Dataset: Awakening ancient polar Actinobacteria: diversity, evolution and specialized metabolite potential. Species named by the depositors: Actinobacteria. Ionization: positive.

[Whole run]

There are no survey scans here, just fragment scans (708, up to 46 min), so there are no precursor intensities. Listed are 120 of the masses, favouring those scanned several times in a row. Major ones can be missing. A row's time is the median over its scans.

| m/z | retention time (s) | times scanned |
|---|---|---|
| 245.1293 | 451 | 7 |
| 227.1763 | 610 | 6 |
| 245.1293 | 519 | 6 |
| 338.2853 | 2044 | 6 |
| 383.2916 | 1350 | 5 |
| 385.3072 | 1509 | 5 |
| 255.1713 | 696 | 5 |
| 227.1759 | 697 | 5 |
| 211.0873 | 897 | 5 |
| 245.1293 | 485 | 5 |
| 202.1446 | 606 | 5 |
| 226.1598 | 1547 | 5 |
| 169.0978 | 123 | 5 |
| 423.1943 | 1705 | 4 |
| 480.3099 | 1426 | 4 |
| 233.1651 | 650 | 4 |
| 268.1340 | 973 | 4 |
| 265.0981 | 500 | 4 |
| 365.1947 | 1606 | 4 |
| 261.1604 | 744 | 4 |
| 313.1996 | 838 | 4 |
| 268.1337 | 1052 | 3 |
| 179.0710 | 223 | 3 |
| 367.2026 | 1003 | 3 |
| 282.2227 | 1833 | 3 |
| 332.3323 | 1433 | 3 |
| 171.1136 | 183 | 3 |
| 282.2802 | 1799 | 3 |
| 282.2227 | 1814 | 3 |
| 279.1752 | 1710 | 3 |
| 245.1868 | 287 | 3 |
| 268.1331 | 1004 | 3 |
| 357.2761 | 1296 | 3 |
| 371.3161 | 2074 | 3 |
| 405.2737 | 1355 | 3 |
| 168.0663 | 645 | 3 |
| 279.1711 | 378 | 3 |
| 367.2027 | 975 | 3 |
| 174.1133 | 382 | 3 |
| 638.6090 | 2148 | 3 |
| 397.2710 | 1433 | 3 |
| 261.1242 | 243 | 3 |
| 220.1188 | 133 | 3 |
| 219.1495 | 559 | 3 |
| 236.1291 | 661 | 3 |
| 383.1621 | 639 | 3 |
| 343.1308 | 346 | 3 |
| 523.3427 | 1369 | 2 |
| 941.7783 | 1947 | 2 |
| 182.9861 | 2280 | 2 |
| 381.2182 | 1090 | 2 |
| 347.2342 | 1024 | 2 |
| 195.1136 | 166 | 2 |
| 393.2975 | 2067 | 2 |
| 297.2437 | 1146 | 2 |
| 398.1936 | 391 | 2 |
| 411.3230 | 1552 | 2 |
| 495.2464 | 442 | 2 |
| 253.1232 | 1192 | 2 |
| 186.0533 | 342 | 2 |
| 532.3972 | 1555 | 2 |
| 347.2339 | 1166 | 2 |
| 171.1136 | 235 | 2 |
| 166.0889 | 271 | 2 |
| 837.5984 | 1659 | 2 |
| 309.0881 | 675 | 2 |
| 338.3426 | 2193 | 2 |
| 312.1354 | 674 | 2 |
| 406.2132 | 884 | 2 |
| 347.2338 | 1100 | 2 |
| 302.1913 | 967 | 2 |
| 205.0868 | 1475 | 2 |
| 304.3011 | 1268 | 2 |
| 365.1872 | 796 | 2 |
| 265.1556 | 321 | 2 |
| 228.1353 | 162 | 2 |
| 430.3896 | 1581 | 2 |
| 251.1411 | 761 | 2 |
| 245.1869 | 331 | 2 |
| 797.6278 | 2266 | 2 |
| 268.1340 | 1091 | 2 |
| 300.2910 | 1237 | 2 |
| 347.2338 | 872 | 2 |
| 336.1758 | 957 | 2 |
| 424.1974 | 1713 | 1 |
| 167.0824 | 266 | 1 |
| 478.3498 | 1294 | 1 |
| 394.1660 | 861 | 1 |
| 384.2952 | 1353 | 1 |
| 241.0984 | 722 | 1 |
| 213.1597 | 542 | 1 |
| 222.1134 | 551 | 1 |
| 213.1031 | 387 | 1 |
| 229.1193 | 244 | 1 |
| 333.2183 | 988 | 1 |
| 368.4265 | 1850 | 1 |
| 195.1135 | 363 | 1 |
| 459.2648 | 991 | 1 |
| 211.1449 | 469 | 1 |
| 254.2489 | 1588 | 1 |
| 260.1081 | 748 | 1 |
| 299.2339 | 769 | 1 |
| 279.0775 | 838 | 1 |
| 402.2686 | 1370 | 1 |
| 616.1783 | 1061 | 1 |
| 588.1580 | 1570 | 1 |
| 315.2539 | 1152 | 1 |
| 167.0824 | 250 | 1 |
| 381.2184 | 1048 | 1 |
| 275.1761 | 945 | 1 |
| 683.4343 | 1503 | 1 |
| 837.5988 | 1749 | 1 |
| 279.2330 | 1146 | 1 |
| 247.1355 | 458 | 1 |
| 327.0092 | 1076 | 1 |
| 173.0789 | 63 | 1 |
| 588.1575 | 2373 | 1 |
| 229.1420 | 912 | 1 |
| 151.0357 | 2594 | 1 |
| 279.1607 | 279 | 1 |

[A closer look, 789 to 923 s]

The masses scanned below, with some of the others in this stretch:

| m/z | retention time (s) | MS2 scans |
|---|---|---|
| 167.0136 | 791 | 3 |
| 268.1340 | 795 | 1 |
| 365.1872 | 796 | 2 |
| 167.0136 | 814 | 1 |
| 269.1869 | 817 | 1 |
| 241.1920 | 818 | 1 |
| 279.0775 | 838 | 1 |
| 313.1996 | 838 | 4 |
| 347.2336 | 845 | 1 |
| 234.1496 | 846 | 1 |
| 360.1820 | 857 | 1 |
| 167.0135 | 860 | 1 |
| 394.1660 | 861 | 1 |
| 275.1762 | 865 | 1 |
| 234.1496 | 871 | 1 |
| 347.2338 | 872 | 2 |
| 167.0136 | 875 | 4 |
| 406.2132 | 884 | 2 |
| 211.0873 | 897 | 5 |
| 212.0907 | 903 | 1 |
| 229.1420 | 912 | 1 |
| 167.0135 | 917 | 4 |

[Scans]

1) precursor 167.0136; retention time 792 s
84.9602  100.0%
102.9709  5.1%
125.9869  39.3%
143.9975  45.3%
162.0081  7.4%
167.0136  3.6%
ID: Reads as inorganic or metal-containing ion. (p = 0.80)

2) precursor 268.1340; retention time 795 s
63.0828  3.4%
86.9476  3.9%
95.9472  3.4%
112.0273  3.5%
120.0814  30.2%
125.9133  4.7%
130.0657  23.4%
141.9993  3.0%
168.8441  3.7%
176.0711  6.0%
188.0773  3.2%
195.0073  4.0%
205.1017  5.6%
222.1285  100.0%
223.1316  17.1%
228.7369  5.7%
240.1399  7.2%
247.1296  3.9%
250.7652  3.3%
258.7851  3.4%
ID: Losses from the precursor: CH2O2 to 222.1285. Candidate ion formulas, none certain: C17H18NO2+, score 0.91. Top candidate: [M+H]+ of C17H17NO2. Under C17H18NO2+: peaks explained: 222.1285 C16H16N+, 205.1017 C16H13+, 176.0711 C10H10NO2+, 130.0657 C9H8N+, 120.0814 C8H10N+.

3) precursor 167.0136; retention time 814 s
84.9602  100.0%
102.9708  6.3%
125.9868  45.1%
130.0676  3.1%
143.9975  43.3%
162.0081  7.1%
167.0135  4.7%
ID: Reads as inorganic or metal-containing ion. (p = 0.80)

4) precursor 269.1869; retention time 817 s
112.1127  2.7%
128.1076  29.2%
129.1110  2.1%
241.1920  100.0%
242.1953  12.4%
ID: Tentative composition C14H25N2O3+. (p = 0.68).
Peak formulas, by exact mass:
  128.1076 C7H14NO+
  241.1920 C13H25N2O2+ (loss of CO)

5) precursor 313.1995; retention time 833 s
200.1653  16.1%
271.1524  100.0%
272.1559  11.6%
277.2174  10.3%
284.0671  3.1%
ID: Losses from the precursor: C3H6 to 271.1524.

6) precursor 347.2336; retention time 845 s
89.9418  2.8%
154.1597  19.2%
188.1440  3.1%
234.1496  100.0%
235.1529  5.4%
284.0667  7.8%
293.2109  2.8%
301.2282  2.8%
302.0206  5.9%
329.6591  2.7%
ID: Likely formula C20H30N2O3 ([M+H]+, ion C20H31N2O3+). (p = 0.94).
Peak formulas, by exact mass:
  154.1597 C10H20N+
  234.1496 C14H20NO2+
Possible structures for C20H30N2O3 [M+H]+ (probability):
  0.11 CC(C)CC(NC(Cc1ccccc1)C(=O)N1CCCCC1)C(=O)O (in silico)
  0.89 something else

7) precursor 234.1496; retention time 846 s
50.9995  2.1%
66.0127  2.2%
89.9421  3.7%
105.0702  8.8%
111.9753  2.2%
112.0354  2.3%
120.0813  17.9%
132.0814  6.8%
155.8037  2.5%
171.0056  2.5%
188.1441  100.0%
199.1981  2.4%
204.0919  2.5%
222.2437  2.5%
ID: The ion is C14H20NO2+. (p = 1.00).
Peak formulas, by exact mass:
  105.0702 C8H9+
  120.0813 C8H10N+
  132.0814 C9H10N+
  188.1441 C13H18N+ (loss of CH2O2)

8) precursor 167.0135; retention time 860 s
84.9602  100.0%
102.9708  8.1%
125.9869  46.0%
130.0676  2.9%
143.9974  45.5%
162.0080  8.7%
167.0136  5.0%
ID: Reads as inorganic or metal-containing ion. (p = 0.80)

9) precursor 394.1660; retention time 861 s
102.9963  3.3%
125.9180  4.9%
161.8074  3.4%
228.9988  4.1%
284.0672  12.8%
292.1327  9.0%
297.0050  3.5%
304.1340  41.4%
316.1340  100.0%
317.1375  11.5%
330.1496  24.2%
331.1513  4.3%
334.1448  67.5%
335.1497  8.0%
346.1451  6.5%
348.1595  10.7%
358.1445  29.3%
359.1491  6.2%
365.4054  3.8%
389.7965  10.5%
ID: Likely formula C23H23NO5 ([M+H]+, ion C23H24NO5+). (p = 0.72).
Peak formulas, by exact mass:
  292.1327 C19H18NO2+
  304.1340 C20H18NO2+ (loss of C3H6O3)
  316.1340 C21H18NO2+ (loss of C2H6O3)
  330.1496 C22H20NO2+ (loss of CH2O2 + H2O)
  334.1448 C21H20NO3+ (loss of C2H4O2)
  346.1451 C22H20NO3+ (loss of CH4O2)
  348.1595 C22H22NO3+ (loss of CH2O2)
  358.1445 C23H20NO3+ (loss of 2 H2O)

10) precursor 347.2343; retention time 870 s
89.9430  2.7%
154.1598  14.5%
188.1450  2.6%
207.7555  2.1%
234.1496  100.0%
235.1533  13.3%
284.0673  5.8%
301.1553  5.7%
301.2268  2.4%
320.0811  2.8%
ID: Candidate ion formulas, none certain: C20H31N2O3+, score 0.68. Top candidate: [M+H]+ of C20H30N2O3. Under C20H31N2O3+: fragment formulas: 234.1496 C14H20NO2+, 154.1598 C10H20N+.

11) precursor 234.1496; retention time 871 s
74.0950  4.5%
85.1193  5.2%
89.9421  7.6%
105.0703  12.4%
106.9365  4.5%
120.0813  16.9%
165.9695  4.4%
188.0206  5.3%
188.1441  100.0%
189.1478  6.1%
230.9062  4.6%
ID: The ion is C14H20NO2+. A better scan would help confirm this. (p = 0.98).
Peak formulas, by exact mass:
  105.0703 C8H9+
  120.0813 C8H10N+
  188.1441 C13H18N+ (loss of CH2O2)

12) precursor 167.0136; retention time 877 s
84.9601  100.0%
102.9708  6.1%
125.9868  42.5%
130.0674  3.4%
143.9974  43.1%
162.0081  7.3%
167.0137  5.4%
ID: Reads as inorganic or metal-containing ion. (p = 0.80)

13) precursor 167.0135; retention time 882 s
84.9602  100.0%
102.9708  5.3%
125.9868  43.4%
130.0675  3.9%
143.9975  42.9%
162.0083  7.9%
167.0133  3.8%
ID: Reads as inorganic or metal-containing ion. (p = 0.80)

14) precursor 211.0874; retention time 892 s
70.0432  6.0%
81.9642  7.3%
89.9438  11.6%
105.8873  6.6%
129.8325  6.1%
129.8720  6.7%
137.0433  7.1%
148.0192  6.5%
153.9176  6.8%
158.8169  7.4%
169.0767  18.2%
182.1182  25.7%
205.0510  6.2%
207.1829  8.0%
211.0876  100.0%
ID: The ion is C13H11N2O+. A better scan would help confirm this.

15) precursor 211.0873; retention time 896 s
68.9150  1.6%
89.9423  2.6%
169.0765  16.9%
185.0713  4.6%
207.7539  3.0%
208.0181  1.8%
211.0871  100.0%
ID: [M+H]+ of C13H10N2O; best candidate, uncertain: 1-acetyl beta carboline, CC(=O)c1nccc2c1[nH]c1ccccc12. (p = 0.60).
Peak formulas, by exact mass:
  169.0765 C11H9N2+ (loss of C2H2O)
  185.0713 C11H9N2O+ (loss of C2H2)
  211.0871 precursor
Possible structures for C13H10N2O [M+H]+ (probability):
  0.60 1-acetyl beta carboline, CC(=O)c1nccc2c1[nH]c1ccccc12
  0.10 1-(1H-perimidin-2-yl)ethanone, CC(=O)C1=Nc2cccc3cccc(c23)N1
  0.04 1-(9H-pyrido[3,4-b]indol-4-yl)ethanone, CC(=O)c1cncc2[nH]c3ccccc3c12
  0.03 1-(9H-pyrido[3,4-b]indol-3-yl)ethanone, CC(=O)c1cc2c(cn1)[nH]c1ccccc12
  0.23 something else

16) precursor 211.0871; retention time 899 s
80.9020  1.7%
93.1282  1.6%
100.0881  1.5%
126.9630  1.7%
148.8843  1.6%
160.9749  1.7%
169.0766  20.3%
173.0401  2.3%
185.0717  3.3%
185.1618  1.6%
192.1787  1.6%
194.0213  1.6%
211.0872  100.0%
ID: Likely formula C13H10N2O ([M+H]+, ion C13H11N2O+). (p = 0.90).
Peak formulas, by exact mass:
  169.0766 C11H9N2+ (loss of C2H2O)
  185.0717 C11H9N2O+ (loss of C2H2)
  211.0872 precursor
Possible structures for C13H10N2O [M+H]+ (probability):
  0.14 1-acetyl beta carboline, CC(=O)c1nccc2c1[nH]c1ccccc12
  0.05 1-(9H-pyrido[3,4-b]indol-3-yl)ethanone, CC(=O)c1cc2c(cn1)[nH]c1ccccc12
  0.81 something else

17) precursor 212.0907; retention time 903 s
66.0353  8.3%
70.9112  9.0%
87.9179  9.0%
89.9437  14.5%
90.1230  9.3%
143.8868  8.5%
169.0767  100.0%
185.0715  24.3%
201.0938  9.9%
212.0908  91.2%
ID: Likely formula C13H10N2O ([M+H]+, ion C13H11N2O+). The selected precursor is its M+1 isotope peak. (p = 0.85)

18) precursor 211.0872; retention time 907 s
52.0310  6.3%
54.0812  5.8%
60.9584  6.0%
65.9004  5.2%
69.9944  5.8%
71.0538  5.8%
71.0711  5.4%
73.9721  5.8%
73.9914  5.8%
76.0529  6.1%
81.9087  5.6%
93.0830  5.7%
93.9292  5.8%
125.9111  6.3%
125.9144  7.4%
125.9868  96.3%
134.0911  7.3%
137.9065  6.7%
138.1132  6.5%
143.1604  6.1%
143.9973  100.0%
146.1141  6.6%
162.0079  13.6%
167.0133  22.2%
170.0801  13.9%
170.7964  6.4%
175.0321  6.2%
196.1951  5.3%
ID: The ion is C13H11N2O+. A better scan would help confirm this. Much of the strong signal is not assigned to this ion.

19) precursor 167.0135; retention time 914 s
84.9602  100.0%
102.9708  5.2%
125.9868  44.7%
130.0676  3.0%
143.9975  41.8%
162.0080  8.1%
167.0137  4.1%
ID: Reads as inorganic or metal-containing ion. (p = 0.80)

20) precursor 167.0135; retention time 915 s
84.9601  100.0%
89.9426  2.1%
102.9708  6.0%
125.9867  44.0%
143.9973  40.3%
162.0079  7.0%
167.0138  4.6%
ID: Reads as inorganic or metal-containing ion. (p = 0.80)

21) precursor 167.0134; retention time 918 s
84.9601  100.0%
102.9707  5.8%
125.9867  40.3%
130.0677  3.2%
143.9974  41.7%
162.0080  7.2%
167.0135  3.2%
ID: Reads as inorganic or metal-containing ion. (p = 0.80)

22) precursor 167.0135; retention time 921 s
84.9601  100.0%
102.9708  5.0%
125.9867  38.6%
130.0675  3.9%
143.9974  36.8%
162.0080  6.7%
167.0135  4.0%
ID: Reads as inorganic or metal-containing ion. (p = 0.80)

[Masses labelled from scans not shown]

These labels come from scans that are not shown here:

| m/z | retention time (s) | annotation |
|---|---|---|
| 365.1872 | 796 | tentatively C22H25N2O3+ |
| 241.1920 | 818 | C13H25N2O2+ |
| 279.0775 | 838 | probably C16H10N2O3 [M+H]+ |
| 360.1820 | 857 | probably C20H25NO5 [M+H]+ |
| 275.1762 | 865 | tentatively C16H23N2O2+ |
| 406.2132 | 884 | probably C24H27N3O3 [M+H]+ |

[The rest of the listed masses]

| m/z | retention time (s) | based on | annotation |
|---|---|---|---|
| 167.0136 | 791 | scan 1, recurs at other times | probably an inorganic or metal-containing ion (perhaps background, or a peak's tail) |
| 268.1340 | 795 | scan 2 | not assigned |
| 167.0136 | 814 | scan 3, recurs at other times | probably an inorganic or metal-containing ion (perhaps background, or a peak's tail) |
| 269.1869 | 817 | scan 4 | tentatively C14H25N2O3+ |
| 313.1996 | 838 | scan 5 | not assigned |
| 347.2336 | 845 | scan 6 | probably C20H30N2O3 [M+H]+ |
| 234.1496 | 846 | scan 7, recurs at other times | C14H20NO2+ (perhaps background, or a peak's tail) |
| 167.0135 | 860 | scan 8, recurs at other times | probably an inorganic or metal-containing ion (perhaps background, or a peak's tail) |
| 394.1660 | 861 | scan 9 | probably C23H23NO5 [M+H]+ |
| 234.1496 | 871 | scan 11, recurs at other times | probably C14H20NO2+ (perhaps background, or a peak's tail) |
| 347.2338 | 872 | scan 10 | not assigned |
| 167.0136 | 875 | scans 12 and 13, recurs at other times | probably an inorganic or metal-containing ion (perhaps background, or a peak's tail) |
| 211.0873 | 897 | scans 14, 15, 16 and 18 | tentatively 1-acetyl beta carboline, C13H10N2O [M+H]+ |
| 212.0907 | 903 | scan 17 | perhaps an isotope peak of C13H11N2O+ |
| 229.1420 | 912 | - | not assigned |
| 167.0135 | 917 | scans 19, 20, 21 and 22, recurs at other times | probably an inorganic or metal-containing ion (perhaps background, or a peak's tail) |